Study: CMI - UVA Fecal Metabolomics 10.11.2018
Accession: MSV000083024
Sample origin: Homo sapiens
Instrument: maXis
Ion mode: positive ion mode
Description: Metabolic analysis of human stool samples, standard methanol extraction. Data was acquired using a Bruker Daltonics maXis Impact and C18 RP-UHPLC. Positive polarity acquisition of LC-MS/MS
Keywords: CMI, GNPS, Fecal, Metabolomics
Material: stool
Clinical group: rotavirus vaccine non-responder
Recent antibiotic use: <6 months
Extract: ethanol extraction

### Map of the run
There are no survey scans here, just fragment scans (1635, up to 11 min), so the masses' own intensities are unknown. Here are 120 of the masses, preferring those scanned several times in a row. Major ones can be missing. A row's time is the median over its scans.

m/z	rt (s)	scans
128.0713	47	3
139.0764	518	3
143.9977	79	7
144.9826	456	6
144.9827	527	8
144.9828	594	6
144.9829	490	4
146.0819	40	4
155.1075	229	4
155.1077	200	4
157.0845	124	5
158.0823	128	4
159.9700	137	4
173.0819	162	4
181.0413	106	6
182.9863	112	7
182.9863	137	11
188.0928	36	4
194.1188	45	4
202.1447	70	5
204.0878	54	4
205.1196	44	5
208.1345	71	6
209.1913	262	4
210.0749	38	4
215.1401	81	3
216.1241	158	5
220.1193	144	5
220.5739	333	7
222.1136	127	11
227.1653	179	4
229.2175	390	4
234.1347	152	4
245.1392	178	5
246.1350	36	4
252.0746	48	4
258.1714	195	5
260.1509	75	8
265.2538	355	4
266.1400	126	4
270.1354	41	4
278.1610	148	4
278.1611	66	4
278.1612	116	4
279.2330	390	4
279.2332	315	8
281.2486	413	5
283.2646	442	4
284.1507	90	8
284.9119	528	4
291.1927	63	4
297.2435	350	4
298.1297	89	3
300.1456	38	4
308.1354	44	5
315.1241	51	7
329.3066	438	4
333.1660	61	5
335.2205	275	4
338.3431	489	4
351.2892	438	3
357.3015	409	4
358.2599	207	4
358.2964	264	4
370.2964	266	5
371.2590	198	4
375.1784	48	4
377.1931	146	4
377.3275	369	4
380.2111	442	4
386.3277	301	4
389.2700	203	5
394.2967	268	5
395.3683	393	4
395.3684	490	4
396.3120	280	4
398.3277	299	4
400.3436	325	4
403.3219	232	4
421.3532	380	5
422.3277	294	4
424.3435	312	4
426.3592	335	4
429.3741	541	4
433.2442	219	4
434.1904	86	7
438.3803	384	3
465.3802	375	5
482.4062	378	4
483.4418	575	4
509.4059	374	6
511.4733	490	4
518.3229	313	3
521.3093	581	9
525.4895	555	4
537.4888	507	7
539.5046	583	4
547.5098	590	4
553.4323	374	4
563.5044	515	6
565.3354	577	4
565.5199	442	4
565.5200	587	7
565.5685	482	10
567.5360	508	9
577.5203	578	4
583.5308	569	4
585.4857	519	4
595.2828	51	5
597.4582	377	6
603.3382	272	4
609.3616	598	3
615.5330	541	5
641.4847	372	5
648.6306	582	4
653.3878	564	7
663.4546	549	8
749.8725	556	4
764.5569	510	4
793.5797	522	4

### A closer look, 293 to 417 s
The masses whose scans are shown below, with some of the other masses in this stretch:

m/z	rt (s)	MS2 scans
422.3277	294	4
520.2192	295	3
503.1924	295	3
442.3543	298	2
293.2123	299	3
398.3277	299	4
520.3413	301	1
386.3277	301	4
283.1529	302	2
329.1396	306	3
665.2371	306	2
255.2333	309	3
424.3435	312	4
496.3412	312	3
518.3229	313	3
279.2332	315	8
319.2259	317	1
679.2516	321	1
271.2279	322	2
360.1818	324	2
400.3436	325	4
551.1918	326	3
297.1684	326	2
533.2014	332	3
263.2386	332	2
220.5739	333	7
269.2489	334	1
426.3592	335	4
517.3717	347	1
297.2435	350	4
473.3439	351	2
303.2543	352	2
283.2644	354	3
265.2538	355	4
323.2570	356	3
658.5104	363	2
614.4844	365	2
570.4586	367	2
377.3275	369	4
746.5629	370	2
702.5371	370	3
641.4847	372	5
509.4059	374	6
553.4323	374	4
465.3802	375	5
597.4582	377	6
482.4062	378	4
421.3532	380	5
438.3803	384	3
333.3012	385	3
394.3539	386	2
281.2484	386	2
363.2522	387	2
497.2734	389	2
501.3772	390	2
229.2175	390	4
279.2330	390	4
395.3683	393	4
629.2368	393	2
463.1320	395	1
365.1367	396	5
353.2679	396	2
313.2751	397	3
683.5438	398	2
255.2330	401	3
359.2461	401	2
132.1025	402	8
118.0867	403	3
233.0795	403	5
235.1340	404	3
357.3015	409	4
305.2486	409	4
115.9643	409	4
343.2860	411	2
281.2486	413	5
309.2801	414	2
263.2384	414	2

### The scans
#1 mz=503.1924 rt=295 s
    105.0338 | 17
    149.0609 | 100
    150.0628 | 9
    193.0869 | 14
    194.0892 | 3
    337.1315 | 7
Likely formula C26H30O10 ([M+H]+, ion C26H31O10+). Class: Benzene and substituted derivatives.
Ranked candidates for C26H30O10 [M+H]+:
O=C(CCC(=O)OCCOCCOC(=O)c1ccccc1)OCCOCCOC(=O)c1ccccc1 (in silico) (0.22)
not listed (0.78)
Peak formulas, by exact mass:
m/z 193.0869 C11H13O3+
m/z 149.0609 C9H9O2+
m/z 105.0338 C7H5O+

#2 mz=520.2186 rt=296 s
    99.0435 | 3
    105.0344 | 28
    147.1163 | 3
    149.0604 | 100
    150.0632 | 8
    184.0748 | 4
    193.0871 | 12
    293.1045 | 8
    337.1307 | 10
Elutes with scan 1, and the two masses fit one molecule, C26H30O10, as [M+H]+ there and [M+NH4]+ here. So this ion is probably C26H34NO10+.
Ranked candidates for C26H30O10 [M+NH4]+:
O=C(CCC(=O)OCCOCCOC(=O)c1ccccc1)OCCOCCOC(=O)c1ccccc1 (in silico) (0.23)
not listed (0.77)
Peak formulas, by exact mass:
m/z 337.1307 C17H21O7+ (C9H13NO3 lost)
m/z 293.1045 C15H17O6+
m/z 193.0871 C11H13O3+
m/z 149.0604 C9H9O2+
m/z 105.0344 C7H5O+

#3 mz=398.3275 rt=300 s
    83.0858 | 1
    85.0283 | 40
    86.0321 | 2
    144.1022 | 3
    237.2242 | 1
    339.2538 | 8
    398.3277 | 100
Likely formula C23H44NO4 ([M]+, ion C23H44NO4+). Class: Fatty Acyls.
Peak formulas, by exact mass:
m/z 398.3277 precursor
m/z 339.2538 C20H35O4+ (C3H9N lost)
m/z 144.1022 C7H14NO2+
m/z 85.0283 C4H5O2+

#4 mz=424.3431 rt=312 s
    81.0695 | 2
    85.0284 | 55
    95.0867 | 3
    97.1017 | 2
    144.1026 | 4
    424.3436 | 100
The ion is C25H46NO4+. Class: Fatty Acyls.
Peak formulas, by exact mass:
m/z 424.3436 precursor
m/z 144.1026 C7H14NO2+
m/z 95.0867 C7H11+
m/z 85.0284 C4H5O2+

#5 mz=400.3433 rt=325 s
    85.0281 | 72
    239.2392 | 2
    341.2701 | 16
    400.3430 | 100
The ion is C23H46NO4+. Class: Fatty Acyls.
Peak formulas, by exact mass:
m/z 400.3430 precursor
m/z 341.2701 C20H37O4+ (C3H9N lost)
m/z 85.0281 C4H5O2+

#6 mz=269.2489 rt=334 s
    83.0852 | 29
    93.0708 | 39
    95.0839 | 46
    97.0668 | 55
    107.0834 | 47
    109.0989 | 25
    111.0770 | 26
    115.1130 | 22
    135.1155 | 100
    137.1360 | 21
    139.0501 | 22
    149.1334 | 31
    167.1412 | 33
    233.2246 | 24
The ion is C17H33O2+. Much of the strong signal is not assigned to this ion.

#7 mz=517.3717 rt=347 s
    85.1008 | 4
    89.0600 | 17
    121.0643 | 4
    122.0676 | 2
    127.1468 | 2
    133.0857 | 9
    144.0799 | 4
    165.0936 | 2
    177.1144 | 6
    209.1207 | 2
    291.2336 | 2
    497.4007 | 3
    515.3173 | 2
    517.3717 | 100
The ion is C26H54NaO8+. Another ion of the same compound would help confirm this.
Peak formulas, by exact mass:
m/z 517.3717 precursor
m/z 133.0857 C6H13O3+
m/z 121.0643 C8H9O+
m/z 89.0600 C4H9O2+
m/z 85.1008 C6H13+

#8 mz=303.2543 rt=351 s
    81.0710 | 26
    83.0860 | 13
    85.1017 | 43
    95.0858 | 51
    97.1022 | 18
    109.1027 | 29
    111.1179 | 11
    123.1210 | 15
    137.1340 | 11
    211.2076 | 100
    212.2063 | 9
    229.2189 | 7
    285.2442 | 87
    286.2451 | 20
Tentative: MG 14:0 (C17H34O4, [M+H]+). (monoacylglycerol).
Peak formulas, by exact mass:
m/z 285.2442 C17H33O3+ (H2O lost)
m/z 211.2076 C14H27O+ (C3H8O3 lost)
m/z 111.1179 C8H15+ (C9H20O4 lost)
m/z 97.1022 C7H13+
m/z 95.0858 C7H11+
m/z 85.1017 C6H13+
m/z 83.0860 C6H11+
m/z 81.0710 C6H9+

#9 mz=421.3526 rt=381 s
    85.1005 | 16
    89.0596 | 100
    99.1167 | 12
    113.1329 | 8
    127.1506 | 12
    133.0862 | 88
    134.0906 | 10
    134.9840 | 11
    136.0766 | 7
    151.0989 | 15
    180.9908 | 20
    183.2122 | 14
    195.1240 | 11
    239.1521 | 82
Likely formula C23H48O6 ([M+H]+, ion C23H49O6+). Class: Organooxygen compounds.
Ranked candidates for C23H48O6 [M+H]+:
2-[2-[2-[2-(2-tridecoxyethoxy)ethoxy]ethoxy]ethoxy]ethanol, CCCCCCCCCCCCCOCCOCCOCCOCCOCCO (0.46)
CC(C)CC(C)CC(C)CC(C)COCCOCCOCCOCCOCCO (0.04)
CC(C)CC(C)CCCC(C)CCOCCOCCOCCOCCOCCO (0.03)
not listed (0.47)
Peak formulas, by exact mass:
m/z 195.1240 C8H19O5+
m/z 183.2122 C13H27+
m/z 113.1329 C8H17+
m/z 99.1167 C7H15+
m/z 85.1005 C6H13+

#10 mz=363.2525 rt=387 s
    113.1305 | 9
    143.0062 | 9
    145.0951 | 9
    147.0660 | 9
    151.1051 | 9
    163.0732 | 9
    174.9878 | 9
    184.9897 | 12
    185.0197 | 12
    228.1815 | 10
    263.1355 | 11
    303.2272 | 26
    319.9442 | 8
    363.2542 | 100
Ion formula probably C20H36NaO4+. A better scan would help confirm this.

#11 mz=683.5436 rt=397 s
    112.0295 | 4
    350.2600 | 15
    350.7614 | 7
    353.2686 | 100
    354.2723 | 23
The ion is C38H76NaO8+.

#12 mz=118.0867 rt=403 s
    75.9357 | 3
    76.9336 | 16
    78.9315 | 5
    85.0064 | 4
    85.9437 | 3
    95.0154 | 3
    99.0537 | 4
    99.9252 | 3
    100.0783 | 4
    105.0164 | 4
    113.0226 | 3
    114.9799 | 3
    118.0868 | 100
The ion is C5H12NO2+.

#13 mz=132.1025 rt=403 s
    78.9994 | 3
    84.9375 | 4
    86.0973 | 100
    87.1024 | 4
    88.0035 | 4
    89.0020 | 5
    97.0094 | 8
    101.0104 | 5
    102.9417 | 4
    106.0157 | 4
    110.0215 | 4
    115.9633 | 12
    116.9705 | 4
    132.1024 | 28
[M+H]+ of C6H13NO2; a weak lead is Leucine, CC(C)CC(N)C(=O)O or something close to it. Class: Carboxylic acids and derivatives.
Peak formulas, by exact mass:
m/z 132.1024 precursor
m/z 86.0973 C5H12N+ (CH2O2 lost)

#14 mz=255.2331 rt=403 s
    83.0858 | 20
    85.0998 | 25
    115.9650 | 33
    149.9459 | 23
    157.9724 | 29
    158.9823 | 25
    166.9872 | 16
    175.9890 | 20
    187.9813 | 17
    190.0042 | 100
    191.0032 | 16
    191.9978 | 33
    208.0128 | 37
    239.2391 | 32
Ion formula probably C16H31O2+. Much of the strong signal is not assigned to this ion.

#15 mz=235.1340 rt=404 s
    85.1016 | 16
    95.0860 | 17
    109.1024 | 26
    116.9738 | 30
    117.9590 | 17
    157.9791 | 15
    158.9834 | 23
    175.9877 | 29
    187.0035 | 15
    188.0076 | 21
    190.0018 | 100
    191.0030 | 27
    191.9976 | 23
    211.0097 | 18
Ion formula probably C14H19O3+. This spectrum alone may not be enough to confirm it. Much of the strong signal is not assigned to this ion.

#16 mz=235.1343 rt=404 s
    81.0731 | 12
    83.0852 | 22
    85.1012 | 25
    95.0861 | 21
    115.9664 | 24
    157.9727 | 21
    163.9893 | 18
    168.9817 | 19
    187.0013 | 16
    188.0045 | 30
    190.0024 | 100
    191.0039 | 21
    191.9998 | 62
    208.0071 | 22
Fragments with one fitting formula: 95.0861 C7H11+, 85.1012 C6H13+, 83.0852 C6H11+. Formula: undetermined. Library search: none.

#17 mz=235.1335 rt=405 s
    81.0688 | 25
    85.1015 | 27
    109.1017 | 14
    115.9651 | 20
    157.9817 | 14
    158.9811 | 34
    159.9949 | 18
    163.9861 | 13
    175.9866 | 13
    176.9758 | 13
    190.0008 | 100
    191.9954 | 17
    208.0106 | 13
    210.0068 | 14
Fragments with one fitting formula: 109.1017 C8H13+, 85.1015 C6H13+. Formula: undetermined. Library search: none.

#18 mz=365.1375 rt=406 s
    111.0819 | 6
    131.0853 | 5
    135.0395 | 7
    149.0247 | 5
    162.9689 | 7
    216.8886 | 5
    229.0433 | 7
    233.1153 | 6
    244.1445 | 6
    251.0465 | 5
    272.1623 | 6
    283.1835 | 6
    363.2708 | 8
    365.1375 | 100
Ion formula probably C20H22NaO5+.

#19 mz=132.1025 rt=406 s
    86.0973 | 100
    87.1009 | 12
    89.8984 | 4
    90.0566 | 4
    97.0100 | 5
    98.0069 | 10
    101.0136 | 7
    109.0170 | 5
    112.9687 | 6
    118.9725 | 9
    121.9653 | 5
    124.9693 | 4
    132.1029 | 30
Likely formula C6H13NO2 ([M+H]+, ion C6H14NO2+). Class: Carboxylic acids and derivatives. A better scan would help confirm this.
Ranked candidates for C6H13NO2 [M+H]+:
Leucine, CC(C)CC(N)C(=O)O (0.47)
Isoleucine, CCC(C)C(N)C(=O)O (0.06)
not listed (0.47)
Peak formulas, by exact mass:
m/z 132.1029 precursor
m/z 86.0973 C5H12N+ (CH2O2 lost)

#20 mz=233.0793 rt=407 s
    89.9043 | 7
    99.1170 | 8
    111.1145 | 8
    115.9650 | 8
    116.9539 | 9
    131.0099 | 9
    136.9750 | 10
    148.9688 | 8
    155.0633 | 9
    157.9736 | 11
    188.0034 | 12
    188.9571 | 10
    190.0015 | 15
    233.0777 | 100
Formula: undetermined. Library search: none.

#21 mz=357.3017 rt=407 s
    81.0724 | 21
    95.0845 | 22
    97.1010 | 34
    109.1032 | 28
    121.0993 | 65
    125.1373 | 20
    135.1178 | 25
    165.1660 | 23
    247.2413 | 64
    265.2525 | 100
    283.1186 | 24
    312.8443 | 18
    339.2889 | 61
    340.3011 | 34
Likely formula C21H40O4 ([M+H]+, ion C21H41O4+). Much of the strong signal is not assigned to this ion.

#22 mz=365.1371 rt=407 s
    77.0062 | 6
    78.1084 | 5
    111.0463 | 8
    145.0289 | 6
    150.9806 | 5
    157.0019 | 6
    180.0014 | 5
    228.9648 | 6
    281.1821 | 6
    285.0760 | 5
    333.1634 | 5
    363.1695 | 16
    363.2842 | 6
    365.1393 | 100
Ion formula probably C20H22NaO5+. A better scan would help confirm this.

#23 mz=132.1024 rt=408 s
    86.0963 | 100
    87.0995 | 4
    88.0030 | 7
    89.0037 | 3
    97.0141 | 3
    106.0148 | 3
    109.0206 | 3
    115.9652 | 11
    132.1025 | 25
[M+H]+ of C6H13NO2; a weak lead is Leucine, CC(C)CC(N)C(=O)O or something close to it. Class: Carboxylic acids and derivatives.
Peak formulas, by exact mass:
m/z 132.1025 precursor
m/z 86.0963 C5H12N+ (CH2O2 lost)

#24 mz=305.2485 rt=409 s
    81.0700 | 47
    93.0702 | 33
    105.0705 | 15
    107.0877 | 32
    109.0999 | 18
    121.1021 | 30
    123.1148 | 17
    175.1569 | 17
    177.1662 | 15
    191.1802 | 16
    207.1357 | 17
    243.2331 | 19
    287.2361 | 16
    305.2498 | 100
The ion is C20H33O2+.

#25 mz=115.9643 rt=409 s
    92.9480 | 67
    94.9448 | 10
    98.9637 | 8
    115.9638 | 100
Reads as inorganic or metal-containing ion. A better scan would help confirm this.

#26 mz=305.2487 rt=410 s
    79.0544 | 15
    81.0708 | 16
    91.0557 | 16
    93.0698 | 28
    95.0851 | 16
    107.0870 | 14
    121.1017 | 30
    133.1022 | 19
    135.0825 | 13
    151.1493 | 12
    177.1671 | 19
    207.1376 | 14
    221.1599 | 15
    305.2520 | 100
Fragments with one fitting formula: 151.1493 C11H19+, 133.1022 C10H13+, 121.1017 C9H13+, 95.0851 C7H11+, 93.0698 C7H9+, 81.0708 C6H9+, 79.0544 C6H7+. Formula: undetermined. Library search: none.

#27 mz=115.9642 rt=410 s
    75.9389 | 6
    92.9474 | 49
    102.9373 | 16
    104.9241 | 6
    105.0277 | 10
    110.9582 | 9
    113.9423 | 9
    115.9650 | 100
Reads as inorganic or metal-containing ion.

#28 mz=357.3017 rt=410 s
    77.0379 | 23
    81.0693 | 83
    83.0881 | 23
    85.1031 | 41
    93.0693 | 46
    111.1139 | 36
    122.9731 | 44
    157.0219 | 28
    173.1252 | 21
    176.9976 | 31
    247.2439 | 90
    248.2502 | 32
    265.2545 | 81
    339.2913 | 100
Likely formula C21H40O4 ([M+H]+, ion C21H41O4+). Much of the strong signal is not assigned to this ion.

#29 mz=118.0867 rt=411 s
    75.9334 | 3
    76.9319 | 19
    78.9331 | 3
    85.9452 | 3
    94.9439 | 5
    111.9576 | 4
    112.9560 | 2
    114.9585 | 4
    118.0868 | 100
The ion is C5H12NO2+. A better scan would help confirm this.

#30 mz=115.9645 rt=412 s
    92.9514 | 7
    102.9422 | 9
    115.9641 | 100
Reads as inorganic or metal-containing ion. A better scan would help confirm this.

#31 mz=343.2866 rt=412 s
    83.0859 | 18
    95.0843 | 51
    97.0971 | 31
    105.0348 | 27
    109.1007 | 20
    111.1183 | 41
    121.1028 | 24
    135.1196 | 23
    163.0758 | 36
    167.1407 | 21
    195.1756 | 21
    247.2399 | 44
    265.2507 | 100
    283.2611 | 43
The ion is C20H39O4+.

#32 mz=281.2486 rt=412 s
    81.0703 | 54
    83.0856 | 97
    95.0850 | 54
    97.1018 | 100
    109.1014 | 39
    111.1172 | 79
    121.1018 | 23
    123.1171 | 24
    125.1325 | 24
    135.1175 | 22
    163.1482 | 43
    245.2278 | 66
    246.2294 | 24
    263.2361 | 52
Likely formula C18H32O2 ([M+H]+, ion C18H33O2+). Class: Fatty Acyls.
Peak formulas, by exact mass:
m/z 245.2278 C18H29+ (2 H2O lost)
m/z 163.1482 C12H19+ (C6H14O2 lost)
m/z 135.1175 C10H15+ (C8H18O2 lost)
m/z 125.1325 C9H17+ (C9H16O2 lost)
m/z 123.1171 C9H15+ (C9H18O2 lost)
m/z 121.1018 C9H13+ (C9H20O2 lost)
m/z 111.1172 C8H15+ (C10H18O2 lost)
m/z 109.1014 C8H13+ (C10H20O2 lost)
m/z 97.1018 C7H13+ (C11H20O2 lost)
m/z 95.0850 C7H11+ (C11H22O2 lost)
m/z 83.0856 C6H11+ (C12H22O2 lost)
m/z 81.0703 C6H9+

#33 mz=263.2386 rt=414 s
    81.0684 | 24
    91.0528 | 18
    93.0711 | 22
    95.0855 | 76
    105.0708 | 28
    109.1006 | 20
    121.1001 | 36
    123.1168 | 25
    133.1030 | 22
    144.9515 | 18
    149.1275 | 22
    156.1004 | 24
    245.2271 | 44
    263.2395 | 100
Appears at about the same time as scan 32, and together they fit one molecule, C18H32O2, as [M+H]+ there and [M+H-H2O]+ here. So this ion is probably C18H31O+.

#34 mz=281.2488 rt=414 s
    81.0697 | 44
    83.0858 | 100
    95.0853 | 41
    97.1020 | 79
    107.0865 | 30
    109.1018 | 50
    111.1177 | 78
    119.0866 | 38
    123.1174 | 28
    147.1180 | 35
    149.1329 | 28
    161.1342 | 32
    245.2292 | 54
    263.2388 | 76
Likely formula C18H32O2 ([M+H]+, ion C18H33O2+). Class: Fatty Acyls.
Peak formulas, by exact mass:
m/z 263.2388 C18H31O+ (H2O lost)
m/z 149.1329 C11H17+ (C7H16O2 lost)
m/z 147.1180 C11H15+
m/z 123.1174 C9H15+ (C9H18O2 lost)
m/z 119.0866 C9H11+
m/z 111.1177 C8H15+ (C10H18O2 lost)
m/z 109.1018 C8H13+ (C10H20O2 lost)
m/z 107.0865 C8H11+ (C10H22O2 lost)
m/z 97.1020 C7H13+ (C11H20O2 lost)
m/z 95.0853 C7H11+ (C11H22O2 lost)
m/z 83.0858 C6H11+ (C12H22O2 lost)
m/z 81.0697 C6H9+

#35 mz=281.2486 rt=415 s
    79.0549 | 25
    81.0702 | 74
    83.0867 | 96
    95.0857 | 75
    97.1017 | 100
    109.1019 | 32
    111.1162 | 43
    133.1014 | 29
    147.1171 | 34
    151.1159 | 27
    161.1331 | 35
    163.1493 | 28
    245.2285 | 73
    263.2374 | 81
Likely formula C18H32O2 ([M+H]+, ion C18H33O2+). Class: Fatty Acyls.
Peak formulas, by exact mass:
m/z 263.2374 C18H31O+ (H2O lost)
m/z 245.2285 C18H29+ (2 H2O lost)
m/z 163.1493 C12H19+ (C6H14O2 lost)
m/z 147.1171 C11H15+
m/z 133.1014 C10H13+
m/z 109.1019 C8H13+ (C10H20O2 lost)
m/z 97.1017 C7H13+ (C11H20O2 lost)
m/z 95.0857 C7H11+ (C11H22O2 lost)
m/z 83.0867 C6H11+ (C12H22O2 lost)
m/z 81.0702 C6H9+
m/z 79.0549 C6H7+

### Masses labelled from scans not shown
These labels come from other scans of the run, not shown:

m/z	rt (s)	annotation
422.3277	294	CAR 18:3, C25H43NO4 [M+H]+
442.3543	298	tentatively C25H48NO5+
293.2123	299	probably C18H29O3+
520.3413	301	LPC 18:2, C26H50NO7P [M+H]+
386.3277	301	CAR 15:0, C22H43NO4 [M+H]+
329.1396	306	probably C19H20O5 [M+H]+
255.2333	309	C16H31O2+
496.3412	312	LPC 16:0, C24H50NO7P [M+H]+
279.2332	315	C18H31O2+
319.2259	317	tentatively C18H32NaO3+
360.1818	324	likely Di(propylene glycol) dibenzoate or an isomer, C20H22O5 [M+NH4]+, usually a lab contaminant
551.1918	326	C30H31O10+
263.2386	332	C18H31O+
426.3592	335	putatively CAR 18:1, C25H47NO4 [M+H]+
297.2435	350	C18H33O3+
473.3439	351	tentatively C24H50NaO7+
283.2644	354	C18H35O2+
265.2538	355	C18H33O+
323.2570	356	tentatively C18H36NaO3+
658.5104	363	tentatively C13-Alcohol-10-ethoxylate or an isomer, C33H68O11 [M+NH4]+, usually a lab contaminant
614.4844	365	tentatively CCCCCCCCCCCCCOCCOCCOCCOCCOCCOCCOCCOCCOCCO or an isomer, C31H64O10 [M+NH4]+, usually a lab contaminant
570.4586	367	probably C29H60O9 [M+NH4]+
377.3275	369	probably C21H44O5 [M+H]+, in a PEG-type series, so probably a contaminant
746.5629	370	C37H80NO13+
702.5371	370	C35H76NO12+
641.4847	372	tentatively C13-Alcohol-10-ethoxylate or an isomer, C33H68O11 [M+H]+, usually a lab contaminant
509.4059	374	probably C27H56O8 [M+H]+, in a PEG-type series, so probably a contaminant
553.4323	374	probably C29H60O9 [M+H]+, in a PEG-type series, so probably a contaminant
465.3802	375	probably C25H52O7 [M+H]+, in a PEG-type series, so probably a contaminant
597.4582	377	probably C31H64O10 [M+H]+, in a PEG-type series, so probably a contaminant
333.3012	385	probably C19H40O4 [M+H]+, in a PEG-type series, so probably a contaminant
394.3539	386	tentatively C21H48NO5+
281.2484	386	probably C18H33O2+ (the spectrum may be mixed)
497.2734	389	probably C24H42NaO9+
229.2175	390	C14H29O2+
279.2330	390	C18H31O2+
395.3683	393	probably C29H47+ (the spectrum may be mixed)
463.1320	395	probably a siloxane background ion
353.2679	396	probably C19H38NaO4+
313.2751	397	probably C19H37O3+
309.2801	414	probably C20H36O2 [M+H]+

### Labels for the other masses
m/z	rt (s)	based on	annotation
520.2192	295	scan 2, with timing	probably [M+NH4]+ of the molecule that gives 503.1924 (C26H30O10)
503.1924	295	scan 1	probably C26H30O10 [M+H]+
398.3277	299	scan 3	probably C23H44NO4 [M]+
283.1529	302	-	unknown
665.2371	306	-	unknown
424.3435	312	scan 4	C25H46NO4+
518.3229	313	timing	probably [M+Na]+ of the molecule that gives 496.3412 (LPC 16:0)
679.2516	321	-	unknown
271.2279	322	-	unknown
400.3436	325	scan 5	C23H46NO4+
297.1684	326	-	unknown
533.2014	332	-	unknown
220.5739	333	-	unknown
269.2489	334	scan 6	probably C17H33O2+ (the spectrum may be mixed)
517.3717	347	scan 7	probably C26H54NaO8+
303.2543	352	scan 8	tentatively MG 14:0 or an isomer, C17H34O4 [M+H]+
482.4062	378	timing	probably [M+NH4]+ of the molecule that gives 465.3802 (C25H52O7), in a PEG-type series, so probably a contaminant
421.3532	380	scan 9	probably C23H48O6 [M+H]+, in a PEG-type series, so probably a contaminant
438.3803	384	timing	probably [M+NH4]+ of the molecule that gives 421.3532 (C23H48O6), in a PEG-type series, so probably a contaminant
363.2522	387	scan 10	tentatively C20H36NaO4+
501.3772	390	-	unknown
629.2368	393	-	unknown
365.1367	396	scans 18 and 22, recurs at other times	tentatively C20H22NaO5+ (perhaps background, or a peak's tail)
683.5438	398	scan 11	C38H76NaO8+
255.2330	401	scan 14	tentatively C16H31O2+ (the spectrum may be mixed)
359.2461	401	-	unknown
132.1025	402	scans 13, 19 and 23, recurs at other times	tentatively Leucine or an isomer, C6H13NO2 [M+H]+ (perhaps background, or a peak's tail)
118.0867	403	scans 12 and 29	probably C5H12NO2+
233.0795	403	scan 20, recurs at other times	unknown (perhaps background, or a peak's tail)
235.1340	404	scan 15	tentatively C14H19O3+ (the spectrum may be mixed)
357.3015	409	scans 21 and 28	probably C21H40O4 [M+H]+ (the spectrum may be mixed)
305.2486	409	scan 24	probably C20H33O2+
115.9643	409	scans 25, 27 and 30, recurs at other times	probably an inorganic or metal-containing ion (perhaps background, or a peak's tail)
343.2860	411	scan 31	probably C20H39O4+
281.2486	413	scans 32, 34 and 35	probably C18H32O2 [M+H]+
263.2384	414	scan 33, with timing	probably [M+H-H2O]+ of the molecule that gives 281.2486 (C18H32O2)

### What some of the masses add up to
- At 295 s, 2 masses probably come from one molecule, C26H30O10: 503.1924 [M+H]+ and 520.2192 [M+NH4]+.
- At 312 s, 2 masses probably come from one molecule, LPC 16:0 (C24H50NO7P): 496.3412 [M+H]+ and 518.3229 [M+Na]+.
- At 375 s, 2 masses probably come from one molecule, C25H52O7, in a PEG-type series, so probably a contaminant: 465.3802 [M+H]+ and 482.4062 [M+NH4]+.
- At 380 s, 2 masses probably come from one molecule, C23H48O6, in a PEG-type series, so probably a contaminant: 421.3532 [M+H]+ and 438.3803 [M+NH4]+.
- At 413 s, 2 masses probably come from one molecule, C18H32O2: 281.2486 [M+H]+ and 263.2384 [M+H-H2O]+.